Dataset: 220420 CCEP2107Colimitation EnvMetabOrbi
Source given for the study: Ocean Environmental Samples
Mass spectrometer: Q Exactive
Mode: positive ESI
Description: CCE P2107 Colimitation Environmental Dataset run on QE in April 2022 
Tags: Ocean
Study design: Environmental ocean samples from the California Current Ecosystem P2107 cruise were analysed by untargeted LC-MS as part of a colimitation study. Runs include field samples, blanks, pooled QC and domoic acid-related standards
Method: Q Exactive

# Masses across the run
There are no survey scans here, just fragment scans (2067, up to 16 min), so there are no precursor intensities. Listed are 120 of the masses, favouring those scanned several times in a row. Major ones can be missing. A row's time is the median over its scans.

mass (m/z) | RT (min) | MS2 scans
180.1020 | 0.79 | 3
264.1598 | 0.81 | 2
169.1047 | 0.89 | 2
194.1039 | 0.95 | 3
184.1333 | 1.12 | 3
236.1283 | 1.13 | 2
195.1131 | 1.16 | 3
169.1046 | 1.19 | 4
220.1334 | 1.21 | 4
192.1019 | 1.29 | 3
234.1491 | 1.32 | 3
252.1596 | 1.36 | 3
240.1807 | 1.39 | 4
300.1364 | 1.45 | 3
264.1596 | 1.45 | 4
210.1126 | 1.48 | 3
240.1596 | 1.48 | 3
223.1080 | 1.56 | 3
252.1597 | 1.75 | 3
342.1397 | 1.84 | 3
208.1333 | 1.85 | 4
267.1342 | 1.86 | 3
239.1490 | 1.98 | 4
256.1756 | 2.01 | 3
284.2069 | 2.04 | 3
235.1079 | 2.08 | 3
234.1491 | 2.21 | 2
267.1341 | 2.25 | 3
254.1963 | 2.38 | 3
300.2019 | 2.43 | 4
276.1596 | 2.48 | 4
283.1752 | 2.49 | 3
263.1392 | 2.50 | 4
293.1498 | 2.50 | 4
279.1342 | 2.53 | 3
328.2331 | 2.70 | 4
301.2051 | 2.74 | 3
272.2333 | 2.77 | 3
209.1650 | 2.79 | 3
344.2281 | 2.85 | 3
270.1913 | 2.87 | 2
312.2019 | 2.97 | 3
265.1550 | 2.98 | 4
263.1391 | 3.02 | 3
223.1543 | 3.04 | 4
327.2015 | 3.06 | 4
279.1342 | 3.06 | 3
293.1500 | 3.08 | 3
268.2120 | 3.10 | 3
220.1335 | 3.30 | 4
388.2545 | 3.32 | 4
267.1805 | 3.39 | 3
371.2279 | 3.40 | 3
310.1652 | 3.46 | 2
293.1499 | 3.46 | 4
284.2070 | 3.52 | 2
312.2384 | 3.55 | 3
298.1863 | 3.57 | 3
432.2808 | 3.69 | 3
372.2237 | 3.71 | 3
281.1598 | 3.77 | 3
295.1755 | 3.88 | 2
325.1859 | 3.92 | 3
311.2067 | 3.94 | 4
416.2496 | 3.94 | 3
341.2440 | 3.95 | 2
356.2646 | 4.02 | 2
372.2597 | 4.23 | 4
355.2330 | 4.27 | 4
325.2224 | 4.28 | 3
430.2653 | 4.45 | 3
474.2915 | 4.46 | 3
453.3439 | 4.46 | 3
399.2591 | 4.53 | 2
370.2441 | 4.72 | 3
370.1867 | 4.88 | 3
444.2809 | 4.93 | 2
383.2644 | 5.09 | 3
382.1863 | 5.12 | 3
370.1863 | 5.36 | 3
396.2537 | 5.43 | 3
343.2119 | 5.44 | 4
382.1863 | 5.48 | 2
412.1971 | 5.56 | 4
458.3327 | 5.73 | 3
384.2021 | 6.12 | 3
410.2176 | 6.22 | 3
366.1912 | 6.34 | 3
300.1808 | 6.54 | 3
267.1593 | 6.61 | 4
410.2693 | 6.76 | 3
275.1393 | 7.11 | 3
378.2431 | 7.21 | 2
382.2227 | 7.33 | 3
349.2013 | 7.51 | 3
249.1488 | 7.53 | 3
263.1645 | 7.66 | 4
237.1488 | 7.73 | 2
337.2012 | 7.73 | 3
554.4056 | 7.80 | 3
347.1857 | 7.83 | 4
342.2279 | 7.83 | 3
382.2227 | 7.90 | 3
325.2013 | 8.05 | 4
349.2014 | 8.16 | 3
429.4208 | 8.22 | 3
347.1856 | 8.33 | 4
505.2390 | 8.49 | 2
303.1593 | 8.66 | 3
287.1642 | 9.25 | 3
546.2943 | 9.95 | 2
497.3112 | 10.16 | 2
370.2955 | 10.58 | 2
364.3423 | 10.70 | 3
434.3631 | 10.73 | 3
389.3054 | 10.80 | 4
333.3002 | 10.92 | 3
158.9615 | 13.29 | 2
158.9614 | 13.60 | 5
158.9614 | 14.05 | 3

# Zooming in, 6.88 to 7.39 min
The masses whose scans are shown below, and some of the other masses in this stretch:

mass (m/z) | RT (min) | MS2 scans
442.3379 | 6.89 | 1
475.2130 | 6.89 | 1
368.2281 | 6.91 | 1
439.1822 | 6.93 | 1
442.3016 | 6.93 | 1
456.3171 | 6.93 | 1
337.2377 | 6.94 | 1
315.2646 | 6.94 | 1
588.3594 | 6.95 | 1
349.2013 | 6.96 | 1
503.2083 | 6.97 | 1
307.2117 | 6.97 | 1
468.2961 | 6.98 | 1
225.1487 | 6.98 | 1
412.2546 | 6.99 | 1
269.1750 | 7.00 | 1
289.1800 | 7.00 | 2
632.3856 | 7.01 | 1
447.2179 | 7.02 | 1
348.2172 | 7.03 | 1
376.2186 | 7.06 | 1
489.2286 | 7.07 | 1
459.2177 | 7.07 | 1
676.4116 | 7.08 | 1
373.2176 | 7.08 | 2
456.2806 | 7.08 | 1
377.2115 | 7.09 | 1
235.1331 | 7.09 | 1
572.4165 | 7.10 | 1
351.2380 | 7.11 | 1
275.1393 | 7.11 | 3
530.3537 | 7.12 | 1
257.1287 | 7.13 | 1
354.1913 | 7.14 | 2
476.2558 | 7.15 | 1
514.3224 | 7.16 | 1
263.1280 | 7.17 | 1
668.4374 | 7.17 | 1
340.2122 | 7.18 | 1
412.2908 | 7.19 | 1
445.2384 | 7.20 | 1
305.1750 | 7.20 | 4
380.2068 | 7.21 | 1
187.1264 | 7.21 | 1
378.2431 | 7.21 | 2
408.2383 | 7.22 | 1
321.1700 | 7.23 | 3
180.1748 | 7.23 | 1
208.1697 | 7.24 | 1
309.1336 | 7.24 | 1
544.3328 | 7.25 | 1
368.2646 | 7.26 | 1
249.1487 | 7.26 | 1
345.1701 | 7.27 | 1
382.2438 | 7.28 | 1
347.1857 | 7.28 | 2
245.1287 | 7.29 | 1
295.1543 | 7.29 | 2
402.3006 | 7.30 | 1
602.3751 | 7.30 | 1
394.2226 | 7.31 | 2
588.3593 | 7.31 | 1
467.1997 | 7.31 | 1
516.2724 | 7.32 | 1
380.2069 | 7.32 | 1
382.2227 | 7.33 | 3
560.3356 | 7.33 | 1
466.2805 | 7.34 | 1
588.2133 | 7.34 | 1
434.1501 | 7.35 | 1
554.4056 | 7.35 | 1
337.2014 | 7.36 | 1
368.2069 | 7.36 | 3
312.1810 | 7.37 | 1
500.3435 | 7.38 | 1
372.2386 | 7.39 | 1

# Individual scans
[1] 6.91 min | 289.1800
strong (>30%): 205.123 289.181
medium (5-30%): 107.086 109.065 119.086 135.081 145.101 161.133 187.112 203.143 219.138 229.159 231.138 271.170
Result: Composition C18H25O3+; not identified further.
Peak assignments:
289.181 C18H25O3+ (precursor)
271.170 C18H23O2+ (H2O lost)
231.138 C15H19O2+ (C3H6O lost)
229.159 C16H21O+ (C2H4O2 lost)
219.138 C14H19O2+ (C4H6O lost)
205.123 C13H17O2+ (C5H8O lost)
203.143 C14H19O+ (C4H6O2 lost)
187.112 C13H15O+
161.133 C12H17+
145.101 C11H13+
135.081 C9H11O+
119.086 C9H11+
109.065 C7H9O+
107.086 C8H11+

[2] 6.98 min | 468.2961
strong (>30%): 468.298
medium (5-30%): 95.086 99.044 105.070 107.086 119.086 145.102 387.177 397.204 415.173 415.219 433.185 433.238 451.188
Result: Ion formula probably C25H42NO7+.
Peak assignments:
468.298 C25H42NO7+ (precursor)
145.102 C11H13+
119.086 C9H11+
107.086 C8H11+
105.070 C8H9+
99.044 C5H7O2+
95.086 C7H11+

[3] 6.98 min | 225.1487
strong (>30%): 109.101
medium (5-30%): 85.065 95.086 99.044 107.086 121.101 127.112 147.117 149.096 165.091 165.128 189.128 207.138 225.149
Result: Ion C13H21O3+, likely [M+H]+ of C13H20O3; structure open.
Peak assignments:
225.149 C13H21O3+ (precursor)
207.138 C13H19O2+ (H2O lost)
189.128 C13H17O+ (2 H2O lost)
165.128 C11H17O+ (C2H4O2 lost)
165.091 C10H13O2+ (C3H8O lost)
149.096 C10H13O+ (C3H8O2 lost)
147.117 C11H15+ (C2H6O3 lost)
127.112 C8H15O+ (C5H6O2 lost)
109.101 C8H13+
107.086 C8H11+
99.044 C5H7O2+
95.086 C7H11+
85.065 C5H9O+

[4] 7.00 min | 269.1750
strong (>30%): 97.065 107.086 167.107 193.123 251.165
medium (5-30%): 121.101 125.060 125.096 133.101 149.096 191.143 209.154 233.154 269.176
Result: Composition C15H25O4+; not identified further.
Peak assignments:
269.176 C15H25O4+ (precursor)
251.165 C15H23O3+ (H2O lost)
233.154 C15H21O2+ (2 H2O lost)
209.154 C13H21O2+ (C2H4O2 lost)
193.123 C12H17O2+ (C3H8O2 lost)
191.143 C13H19O+ (C2H6O3 lost)
167.107 C10H15O2+
149.096 C10H13O+
133.101 C10H13+
125.096 C8H13O+
125.060 C7H9O2+
107.086 C8H11+
97.065 C6H9O+

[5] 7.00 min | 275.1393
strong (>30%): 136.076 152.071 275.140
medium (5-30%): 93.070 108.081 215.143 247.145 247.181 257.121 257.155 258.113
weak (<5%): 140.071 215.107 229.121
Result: Composition C15H19N2O3+; not identified further.
Peak assignments:
275.140 C15H19N2O3+ (precursor)
258.113 C15H16NO3+ (NH3 lost)
247.145 C14H19N2O2+ (CO lost)
215.107 C14H15O2+ (CH4N2O lost)
152.071 C8H10NO2+
140.071 C7H10NO2+
136.076 C8H10NO+
108.081 C7H10N+
93.070 C7H9+

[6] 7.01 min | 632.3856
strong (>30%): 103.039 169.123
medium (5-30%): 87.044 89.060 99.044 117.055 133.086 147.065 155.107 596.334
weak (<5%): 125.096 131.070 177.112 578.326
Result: Ion C28H58NO14+, likely [M+NH4]+ of C28H54O14; structure open.
Peak assignments:
177.112 C8H17O4+
169.123 C10H17O2+
155.107 C9H15O2+
147.065 C6H11O4+
133.086 C6H13O3+
131.070 C6H11O3+
117.055 C5H9O3+
103.039 C4H7O3+
99.044 C5H7O2+
89.060 C4H9O2+
87.044 C4H7O2+

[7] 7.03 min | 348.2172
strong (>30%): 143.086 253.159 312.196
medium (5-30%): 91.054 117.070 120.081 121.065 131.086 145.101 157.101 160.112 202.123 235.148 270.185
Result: Composition C20H30NO4+; not identified further.
Peak assignments:
312.196 C20H26NO2+ (2 H2O lost)
270.185 C18H24NO+ (C2H6O3 lost)
253.159 C18H21O+
235.148 C18H19+
202.123 C13H16NO+
160.112 C11H14N+
157.101 C12H13+
145.101 C11H13+
143.086 C11H11+
131.086 C10H11+
121.065 C8H9O+
120.081 C8H10N+
117.070 C9H9+
91.054 C7H7+

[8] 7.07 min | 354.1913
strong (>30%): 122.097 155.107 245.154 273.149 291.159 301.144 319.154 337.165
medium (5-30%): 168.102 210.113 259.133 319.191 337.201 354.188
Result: Composition C18H28NO6+; not identified further.
Peak assignments:
354.188 C18H28NO6+ (precursor)
337.165 C18H25O6+ (NH3 lost)
319.154 C18H23O5+ (H2O + NH3 lost)
301.144 C18H21O4+ (2 H2O + NH3 lost)
291.159 C17H23O4+ (CH5NO2 lost)
273.149 C17H21O3+
259.133 C16H19O3+
245.154 C16H21O2+
210.113 C11H16NO3+
168.102 C9H14NO2+
155.107 C9H15O2+

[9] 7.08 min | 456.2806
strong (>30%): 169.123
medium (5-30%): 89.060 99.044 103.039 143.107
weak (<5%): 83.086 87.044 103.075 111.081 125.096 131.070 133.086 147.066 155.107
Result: Ion C20H42NO10+, likely [M+NH4]+ of C20H38O10; structure open.
Peak assignments:
169.123 C10H17O2+
143.107 C8H15O2+
133.086 C6H13O3+
131.070 C6H11O3+
103.039 C4H7O3+
99.044 C5H7O2+
89.060 C4H9O2+
87.044 C4H7O2+

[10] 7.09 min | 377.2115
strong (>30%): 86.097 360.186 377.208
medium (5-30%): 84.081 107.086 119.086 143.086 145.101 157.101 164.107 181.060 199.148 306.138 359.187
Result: Precursor loses NH3 to 360.186. Fragments with one fitting formula: 164.107 C10H14NO+, 157.101 C12H13+, 145.101 C11H13+, 143.086 C11H11+, 119.086 C9H11+, 107.086 C8H11+, 86.097 C5H12N+, 84.081 C5H10N+.

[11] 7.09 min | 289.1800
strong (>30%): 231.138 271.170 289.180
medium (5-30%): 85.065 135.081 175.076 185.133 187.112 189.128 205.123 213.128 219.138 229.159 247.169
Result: Composition C18H25O3+; not identified further.
Peak assignments:
289.180 C18H25O3+ (precursor)
271.170 C18H23O2+ (H2O lost)
247.169 C16H23O2+ (C2H2O lost)
231.138 C15H19O2+ (C3H6O lost)
229.159 C16H21O+ (C2H4O2 lost)
219.138 C14H19O2+ (C4H6O lost)
213.128 C15H17O+ (C3H8O2 lost)
205.123 C13H17O2+ (C5H8O lost)
189.128 C13H17O+
187.112 C13H15O+
185.133 C14H17+
175.076 C11H11O2+
135.081 C9H11O+
85.065 C5H9O+

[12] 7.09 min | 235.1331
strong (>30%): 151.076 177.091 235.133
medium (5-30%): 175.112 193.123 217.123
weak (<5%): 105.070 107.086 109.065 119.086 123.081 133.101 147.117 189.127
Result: Ion C14H19O3+, likely [M+H]+ of C14H18O3; structure open.
Peak assignments:
235.133 C14H19O3+ (precursor)
217.123 C14H17O2+ (H2O lost)
193.123 C12H17O2+ (C2H2O lost)
189.127 C13H17O+ (CH2O2 lost)
177.091 C11H13O2+ (C3H6O lost)
175.112 C12H15O+ (C2H4O2 lost)
151.076 C9H11O2+ (C5H8O lost)
147.117 C11H15+ (C3H4O3 lost)
133.101 C10H13+
123.081 C8H11O+
119.086 C9H11+
109.065 C7H9O+
107.086 C8H11+
105.070 C8H9+

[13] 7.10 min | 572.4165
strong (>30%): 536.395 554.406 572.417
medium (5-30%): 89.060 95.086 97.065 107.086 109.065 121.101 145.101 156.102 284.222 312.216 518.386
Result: Ion C31H58NO8+, likely [M+H]+ of C31H57NO8; structure open.
Peak assignments:
572.417 C31H58NO8+ (precursor)
554.406 C31H56NO7+ (H2O lost)
536.395 C31H54NO6+ (2 H2O lost)
518.386 C31H52NO5+ (3 H2O lost)
312.216 C17H30NO4+
284.222 C16H30NO3+
156.102 C8H14NO2+
145.101 C11H13+
109.065 C7H9O+
107.086 C8H11+
97.065 C6H9O+
95.086 C7H11+

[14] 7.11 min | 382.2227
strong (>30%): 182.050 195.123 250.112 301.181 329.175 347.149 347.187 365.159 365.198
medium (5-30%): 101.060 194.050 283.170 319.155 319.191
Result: Ion C20H32NO6+, likely [M+NH4]+ of C20H28O6; structure open.
Peak assignments:
365.198 C20H29O6+ (NH3 lost)
347.187 C20H27O5+ (H2O + NH3 lost)
329.175 C20H25O4+ (2 H2O + NH3 lost)
319.191 C19H27O4+ (CH5NO2 lost)
319.155 C18H23O5+
301.181 C19H25O3+
283.170 C19H23O2+
195.123 C8H19O5+
101.060 C5H9O2+

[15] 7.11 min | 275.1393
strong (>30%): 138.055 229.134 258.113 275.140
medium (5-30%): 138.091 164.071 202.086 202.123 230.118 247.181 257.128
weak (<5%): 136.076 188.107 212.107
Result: Composition C15H19N2O3+; not identified further.
Peak assignments:
275.140 C15H19N2O3+ (precursor)
258.113 C15H16NO3+ (NH3 lost)
257.128 C15H17N2O2+ (H2O lost)
230.118 C14H16NO2+ (CH3NO lost)
229.134 C14H17N2O+ (CH2O2 lost)
202.123 C13H16NO+ (C2H3NO2 lost)
202.086 C12H12NO2+ (C3H7NO lost)
164.071 C9H10NO2+
138.091 C8H12NO+
138.055 C7H8NO2+
136.076 C8H10NO+

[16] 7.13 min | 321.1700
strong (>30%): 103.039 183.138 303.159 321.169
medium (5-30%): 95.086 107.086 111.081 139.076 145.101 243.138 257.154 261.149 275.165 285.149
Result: Ion C18H25O5+, likely [M+H]+ of C18H24O5; structure open.
Peak assignments:
321.169 C18H25O5+ (precursor)
303.159 C18H23O4+ (H2O lost)
285.149 C18H21O3+ (2 H2O lost)
275.165 C17H23O3+ (CH2O2 lost)
261.149 C16H21O3+ (C2H4O2 lost)
257.154 C17H21O2+ (CH2O2 + H2O lost)
243.138 C16H19O2+ (C2H6O3 lost)
183.138 C11H19O2+
145.101 C11H13+
139.076 C8H11O2+
111.081 C7H11O+
107.086 C8H11+
103.039 C4H7O3+
95.086 C7H11+

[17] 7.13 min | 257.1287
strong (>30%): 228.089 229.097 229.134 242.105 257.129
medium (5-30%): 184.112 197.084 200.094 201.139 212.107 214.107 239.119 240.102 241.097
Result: Composition C15H17N2O2+; not identified further.
Peak assignments:
257.129 C15H17N2O2+ (precursor)
242.105 C14H14N2O2+•
241.097 C14H13N2O2+ (CH4 lost)
240.102 C15H14NO2+ (NH3 lost)
239.119 C15H15N2O+ (H2O lost)
229.134 C14H17N2O+ (CO lost)
229.097 C13H13N2O2+ (C2H4 lost)
228.089 C13H12N2O2+•
212.107 C14H14NO+ (CH3NO lost)
201.139 C13H17N2+ (C2O2 lost)
200.094 C12H12N2O+•
184.112 C13H14N+ (C2H3NO2 lost)

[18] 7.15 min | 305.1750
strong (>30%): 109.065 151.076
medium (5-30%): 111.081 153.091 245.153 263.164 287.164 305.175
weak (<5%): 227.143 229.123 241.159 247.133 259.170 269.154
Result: Composition C18H25O4+; not identified further.
Peak assignments:
305.175 C18H25O4+ (precursor)
287.164 C18H23O3+ (H2O lost)
263.164 C16H23O3+ (C2H2O lost)
247.133 C15H19O3+ (C3H6O lost)
245.153 C16H21O2+ (C2H4O2 lost)
229.123 C15H17O2+ (C3H8O2 lost)
153.091 C9H13O2+
151.076 C9H11O2+
111.081 C7H11O+
109.065 C7H9O+

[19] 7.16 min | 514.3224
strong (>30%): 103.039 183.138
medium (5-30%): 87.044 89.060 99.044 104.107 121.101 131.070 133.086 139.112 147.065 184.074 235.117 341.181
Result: Ion C23H48NO11+, likely [M+NH4]+ of C23H44O11; structure open.
Peak assignments:
341.181 C14H29O9+
235.117 C10H19O6+
183.138 C11H19O2+
147.065 C6H11O4+
139.112 C9H15O+
133.086 C6H13O3+
131.070 C6H11O3+
103.039 C4H7O3+
99.044 C5H7O2+
89.060 C4H9O2+
87.044 C4H7O2+

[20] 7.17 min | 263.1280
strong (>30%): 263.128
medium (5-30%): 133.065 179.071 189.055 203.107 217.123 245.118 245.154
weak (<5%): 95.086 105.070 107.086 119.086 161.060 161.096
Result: Composition C15H19O4+; not identified further.
Peak assignments:
263.128 C15H19O4+ (precursor)
245.118 C15H17O3+ (H2O lost)
217.123 C14H17O2+ (CH2O2 lost)
203.107 C13H15O2+ (C2H4O2 lost)
189.055 C11H9O3+ (C4H10O lost)
179.071 C10H11O3+ (C5H8O lost)
161.096 C11H13O+
161.060 C10H9O2+
133.065 C9H9O+
119.086 C9H11+
107.086 C8H11+
105.070 C8H9+
95.086 C7H11+

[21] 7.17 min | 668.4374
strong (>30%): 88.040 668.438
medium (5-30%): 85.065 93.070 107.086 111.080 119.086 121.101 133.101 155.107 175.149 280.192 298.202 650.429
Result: Composition C36H62NO10+; not identified further.
Peak assignments:
668.438 C36H62NO10+ (precursor)
650.429 C36H60NO9+ (H2O lost)
298.202 C16H28NO4+
280.192 C16H26NO3+
175.149 C13H19+
155.107 C9H15O2+
133.101 C10H13+
119.086 C9H11+
111.080 C7H11O+
107.086 C8H11+
93.070 C7H9+
88.040 C3H6NO2+
85.065 C5H9O+

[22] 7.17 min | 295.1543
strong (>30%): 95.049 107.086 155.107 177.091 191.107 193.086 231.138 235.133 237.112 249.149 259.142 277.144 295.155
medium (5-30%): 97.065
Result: Ion C16H23O5+, likely [M+H]+ of C16H22O5; structure open.
Peak assignments:
295.155 C16H23O5+ (precursor)
277.144 C16H21O4+ (H2O lost)
249.149 C15H21O3+ (CH2O2 lost)
237.112 C13H17O4+ (C3H6O lost)
235.133 C14H19O3+ (C2H4O2 lost)
231.138 C15H19O2+ (CH2O2 + H2O lost)
193.086 C11H13O3+
191.107 C12H15O2+
177.091 C11H13O2+
155.107 C9H15O2+
107.086 C8H11+
97.065 C6H9O+
95.049 C6H7O+

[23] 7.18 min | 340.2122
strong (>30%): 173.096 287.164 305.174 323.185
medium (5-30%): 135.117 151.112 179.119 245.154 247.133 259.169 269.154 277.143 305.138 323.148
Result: Ion C18H30NO5+, likely [M+NH4]+ of C18H26O5; structure open.
Peak assignments:
323.185 C18H27O5+ (NH3 lost)
305.174 C18H25O4+ (H2O + NH3 lost)
287.164 C18H23O3+ (2 H2O + NH3 lost)
277.143 C16H21O4+
269.154 C18H21O2+
259.169 C17H23O2+
247.133 C15H19O3+
245.154 C16H21O2+
173.096 C12H13O+
151.112 C10H15O+
135.117 C10H15+

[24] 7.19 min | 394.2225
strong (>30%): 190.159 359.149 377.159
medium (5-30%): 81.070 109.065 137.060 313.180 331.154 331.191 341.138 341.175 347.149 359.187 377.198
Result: Composition C21H32NO6+; not identified further.
Peak assignments:
359.187 C21H27O5+ (H2O + NH3 lost)
341.175 C21H25O4+ (2 H2O + NH3 lost)
331.191 C20H27O4+ (CH5NO2 lost)
331.154 C19H23O5+
313.180 C20H25O3+
190.159 C13H20N+
137.060 C8H9O2+
109.065 C7H9O+
81.070 C6H9+

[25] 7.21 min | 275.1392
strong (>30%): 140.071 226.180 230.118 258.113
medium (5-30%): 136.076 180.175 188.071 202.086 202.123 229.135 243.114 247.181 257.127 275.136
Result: Composition C15H19N2O3+; not identified further.
Peak assignments:
258.113 C15H16NO3+ (NH3 lost)
243.114 C14H15N2O2+ (CH4O lost)
230.118 C14H16NO2+ (CH3NO lost)
202.123 C13H16NO+ (C2H3NO2 lost)
202.086 C12H12NO2+ (C3H7NO lost)
188.071 C11H10NO2+ (C4H9NO lost)
140.071 C7H10NO2+
136.076 C8H10NO+

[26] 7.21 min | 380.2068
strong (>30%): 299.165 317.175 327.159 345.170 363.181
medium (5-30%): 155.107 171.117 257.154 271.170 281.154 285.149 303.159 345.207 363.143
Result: Ion C20H30NO6+, likely [M+NH4]+ of C20H26O6; structure open.
Peak assignments:
363.181 C20H27O6+ (NH3 lost)
345.170 C20H25O5+ (H2O + NH3 lost)
327.159 C20H23O4+ (2 H2O + NH3 lost)
317.175 C19H25O4+ (CH5NO2 lost)
303.159 C18H23O4+ (C2H7NO2 lost)
299.165 C19H23O3+
285.149 C18H21O3+
281.154 C19H21O2+
271.170 C18H23O2+
257.154 C17H21O2+
171.117 C13H15+
155.107 C9H15O2+

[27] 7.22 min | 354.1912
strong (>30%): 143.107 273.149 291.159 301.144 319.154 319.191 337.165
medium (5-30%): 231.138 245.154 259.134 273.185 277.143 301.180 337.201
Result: Ion C18H28NO6+, likely [M+NH4]+ of C18H24O6; structure open.
Peak assignments:
337.165 C18H25O6+ (NH3 lost)
319.154 C18H23O5+ (H2O + NH3 lost)
301.144 C18H21O4+ (2 H2O + NH3 lost)
291.159 C17H23O4+ (CH5NO2 lost)
277.143 C16H21O4+ (C2H7NO2 lost)
273.149 C17H21O3+
259.134 C16H19O3+
245.154 C16H21O2+
231.138 C15H19O2+
143.107 C8H15O2+

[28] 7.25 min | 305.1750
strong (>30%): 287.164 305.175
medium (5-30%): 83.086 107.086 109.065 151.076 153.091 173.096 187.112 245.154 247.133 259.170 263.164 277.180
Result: Composition C18H25O4+; not identified further.
Peak assignments:
305.175 C18H25O4+ (precursor)
287.164 C18H23O3+ (H2O lost)
277.180 C17H25O3+ (CO lost)
263.164 C16H23O3+ (C2H2O lost)
259.170 C17H23O2+ (CH2O2 lost)
247.133 C15H19O3+ (C3H6O lost)
245.154 C16H21O2+ (C2H4O2 lost)
187.112 C13H15O+
173.096 C12H13O+
153.091 C9H13O2+
151.076 C9H11O2+
109.065 C7H9O+
107.086 C8H11+
83.086 C6H11+

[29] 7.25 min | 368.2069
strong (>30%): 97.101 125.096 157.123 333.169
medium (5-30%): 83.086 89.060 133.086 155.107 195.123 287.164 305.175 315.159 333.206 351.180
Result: Ion C19H30NO6+, likely [M+NH4]+ of C19H26O6; structure open.
Peak assignments:
351.180 C19H27O6+ (NH3 lost)
333.169 C19H25O5+ (H2O + NH3 lost)
315.159 C19H23O4+ (2 H2O + NH3 lost)
305.175 C18H25O4+ (CH5NO2 lost)
287.164 C18H23O3+
195.123 C8H19O5+
157.123 C9H17O2+
155.107 C9H15O2+
133.086 C6H13O3+
125.096 C8H13O+
97.101 C7H13+
89.060 C4H9O2+
83.086 C6H11+

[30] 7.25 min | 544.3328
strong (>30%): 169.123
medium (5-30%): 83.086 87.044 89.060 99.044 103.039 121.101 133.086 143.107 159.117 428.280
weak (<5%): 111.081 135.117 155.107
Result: Ion C24H50NO12+, likely [M+NH4]+ of C24H46O12; structure open. Likely class: Carboxylic acids and derivatives.
Peak assignments:
169.123 C10H17O2+
159.117 C12H15+
155.107 C9H15O2+
143.107 C8H15O2+
135.117 C10H15+
133.086 C6H13O3+
111.081 C7H11O+
103.039 C4H7O3+
99.044 C5H7O2+
89.060 C4H9O2+
87.044 C4H7O2+
83.086 C6H11+

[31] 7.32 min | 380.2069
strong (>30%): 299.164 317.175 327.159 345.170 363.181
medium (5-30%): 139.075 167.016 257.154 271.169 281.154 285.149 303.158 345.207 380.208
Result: Ion C20H30NO6+, likely [M+NH4]+ of C20H26O6; structure open.
Peak assignments:
380.208 C20H30NO6+ (precursor)
363.181 C20H27O6+ (NH3 lost)
345.170 C20H25O5+ (H2O + NH3 lost)
327.159 C20H23O4+ (2 H2O + NH3 lost)
317.175 C19H25O4+ (CH5NO2 lost)
303.158 C18H23O4+ (C2H7NO2 lost)
299.164 C19H23O3+
285.149 C18H21O3+
281.154 C19H21O2+
271.169 C18H23O2+
257.154 C17H21O2+
139.075 C8H11O2+

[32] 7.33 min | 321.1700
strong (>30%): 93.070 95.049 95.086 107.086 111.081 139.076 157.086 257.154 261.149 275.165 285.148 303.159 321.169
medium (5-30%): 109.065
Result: Composition C18H25O5+; not identified further.
Peak assignments:
321.169 C18H25O5+ (precursor)
303.159 C18H23O4+ (H2O lost)
285.148 C18H21O3+ (2 H2O lost)
275.165 C17H23O3+ (CH2O2 lost)
261.149 C16H21O3+ (C2H4O2 lost)
257.154 C17H21O2+ (CH2O2 + H2O lost)
157.086 C8H13O3+
139.076 C8H11O2+
111.081 C7H11O+
109.065 C7H9O+
107.086 C8H11+
95.086 C7H11+
95.049 C6H7O+
93.070 C7H9+

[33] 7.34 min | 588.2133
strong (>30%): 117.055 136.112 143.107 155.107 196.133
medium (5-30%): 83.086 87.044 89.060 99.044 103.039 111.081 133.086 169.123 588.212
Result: Candidate ion formulas, none certain: C22H38NO17+ 0.90. Assuming C22H38NO17+: assigned product ions: 196.133 C11H18NO2+, 169.123 C10H17O2+, 155.107 C9H15O2+, 143.107 C8H15O2+, 136.112 C9H14N+, 133.086 C6H13O3+, 117.055 C5H9O3+, 111.081 C7H11O+, 103.039 C4H7O3+, 99.044 C5H7O2+, 89.060 C4H9O2+, 87.044 C4H7O2+, 83.086 C6H11+.

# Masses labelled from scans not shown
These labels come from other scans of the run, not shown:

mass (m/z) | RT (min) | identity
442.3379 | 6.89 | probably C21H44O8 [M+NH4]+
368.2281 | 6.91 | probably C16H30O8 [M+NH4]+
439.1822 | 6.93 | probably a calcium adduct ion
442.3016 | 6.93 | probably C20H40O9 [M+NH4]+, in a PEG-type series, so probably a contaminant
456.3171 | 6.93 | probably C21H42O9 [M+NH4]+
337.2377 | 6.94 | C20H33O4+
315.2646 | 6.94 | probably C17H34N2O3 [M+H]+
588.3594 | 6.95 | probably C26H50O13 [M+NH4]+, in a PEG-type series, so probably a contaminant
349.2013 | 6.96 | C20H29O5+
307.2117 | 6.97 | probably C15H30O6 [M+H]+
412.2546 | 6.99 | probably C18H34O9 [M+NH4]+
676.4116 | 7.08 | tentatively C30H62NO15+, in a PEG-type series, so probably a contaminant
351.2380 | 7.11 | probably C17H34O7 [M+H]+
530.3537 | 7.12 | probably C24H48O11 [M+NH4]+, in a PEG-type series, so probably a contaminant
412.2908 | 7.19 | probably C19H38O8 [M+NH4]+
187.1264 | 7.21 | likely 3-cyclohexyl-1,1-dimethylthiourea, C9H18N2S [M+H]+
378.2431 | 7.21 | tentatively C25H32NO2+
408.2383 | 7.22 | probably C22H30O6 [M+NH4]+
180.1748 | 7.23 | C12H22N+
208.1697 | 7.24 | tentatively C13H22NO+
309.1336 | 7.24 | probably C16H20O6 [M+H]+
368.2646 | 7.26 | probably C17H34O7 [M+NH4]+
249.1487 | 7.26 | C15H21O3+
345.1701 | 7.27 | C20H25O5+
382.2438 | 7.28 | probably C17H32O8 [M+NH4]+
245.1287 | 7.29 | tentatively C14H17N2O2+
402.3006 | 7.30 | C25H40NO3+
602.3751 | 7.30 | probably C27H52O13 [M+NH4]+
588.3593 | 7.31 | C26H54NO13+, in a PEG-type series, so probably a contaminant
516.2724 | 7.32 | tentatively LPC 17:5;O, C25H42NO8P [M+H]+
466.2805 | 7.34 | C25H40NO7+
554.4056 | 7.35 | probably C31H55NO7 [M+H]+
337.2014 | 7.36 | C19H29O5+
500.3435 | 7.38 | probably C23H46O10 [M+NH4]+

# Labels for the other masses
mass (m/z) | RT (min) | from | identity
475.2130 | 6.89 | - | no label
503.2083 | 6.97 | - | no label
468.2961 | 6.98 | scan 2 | tentatively C25H42NO7+
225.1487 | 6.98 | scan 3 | probably C13H20O3 [M+H]+
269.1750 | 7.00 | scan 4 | C15H25O4+
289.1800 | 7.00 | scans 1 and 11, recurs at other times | C18H25O3+ (perhaps background, or a peak's tail)
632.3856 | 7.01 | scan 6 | probably C28H54O14 [M+NH4]+, in a PEG-type series, so probably a contaminant
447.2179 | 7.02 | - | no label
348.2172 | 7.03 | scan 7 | C20H30NO4+
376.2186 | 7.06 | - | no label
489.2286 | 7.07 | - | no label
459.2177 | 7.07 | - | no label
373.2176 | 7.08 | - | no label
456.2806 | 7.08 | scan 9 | probably C20H38O10 [M+NH4]+
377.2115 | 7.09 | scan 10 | no label
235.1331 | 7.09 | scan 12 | probably C14H18O3 [M+H]+
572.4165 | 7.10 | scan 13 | probably C31H57NO8 [M+H]+
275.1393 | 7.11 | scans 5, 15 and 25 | C15H19N2O3+
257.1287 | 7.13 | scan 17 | C15H17N2O2+
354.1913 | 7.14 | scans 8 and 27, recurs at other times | probably C18H24O6 [M+NH4]+ (perhaps background, or a peak's tail)
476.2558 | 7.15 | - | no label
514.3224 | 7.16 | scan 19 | probably C23H44O11 [M+NH4]+
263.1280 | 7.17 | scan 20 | C15H19O4+
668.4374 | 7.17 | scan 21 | C36H62NO10+
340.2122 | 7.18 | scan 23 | probably C18H26O5 [M+NH4]+
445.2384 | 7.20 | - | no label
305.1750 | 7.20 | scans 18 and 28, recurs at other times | C18H25O4+ (perhaps background, or a peak's tail)
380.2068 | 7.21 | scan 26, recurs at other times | probably C20H26O6 [M+NH4]+ (perhaps background, or a peak's tail)
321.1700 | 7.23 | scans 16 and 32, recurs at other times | probably C18H24O5 [M+H]+ (perhaps background, or a peak's tail)
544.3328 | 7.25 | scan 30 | probably C24H46O12 [M+NH4]+, in a PEG-type series, so probably a contaminant
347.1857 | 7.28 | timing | probably [M+H-H2O]+ of the molecule that gives 382.2227 (C20H28O6)
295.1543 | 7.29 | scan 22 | probably C16H22O5 [M+H]+
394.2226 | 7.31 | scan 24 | C21H32NO6+
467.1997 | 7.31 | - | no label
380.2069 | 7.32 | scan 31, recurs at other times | probably C20H26O6 [M+NH4]+ (perhaps background, or a peak's tail)
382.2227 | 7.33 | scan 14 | probably C20H28O6 [M+NH4]+
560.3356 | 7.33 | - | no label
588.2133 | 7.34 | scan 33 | no label
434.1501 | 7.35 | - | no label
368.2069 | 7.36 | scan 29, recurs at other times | probably C19H26O6 [M+NH4]+ (perhaps background, or a peak's tail)
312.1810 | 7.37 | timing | probably [M+NH4]+ of the molecule that gives 295.1543 (C16H22O5)
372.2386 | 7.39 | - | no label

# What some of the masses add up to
- At 7.29 min, 2 masses probably come from one molecule, C16H22O5: 295.1543 [M+H]+ and 312.1810 [M+NH4]+.
- At 7.33 min, 2 masses probably come from one molecule, C20H28O6: 382.2227 [M+NH4]+ and 347.1857 [M+H-H2O]+.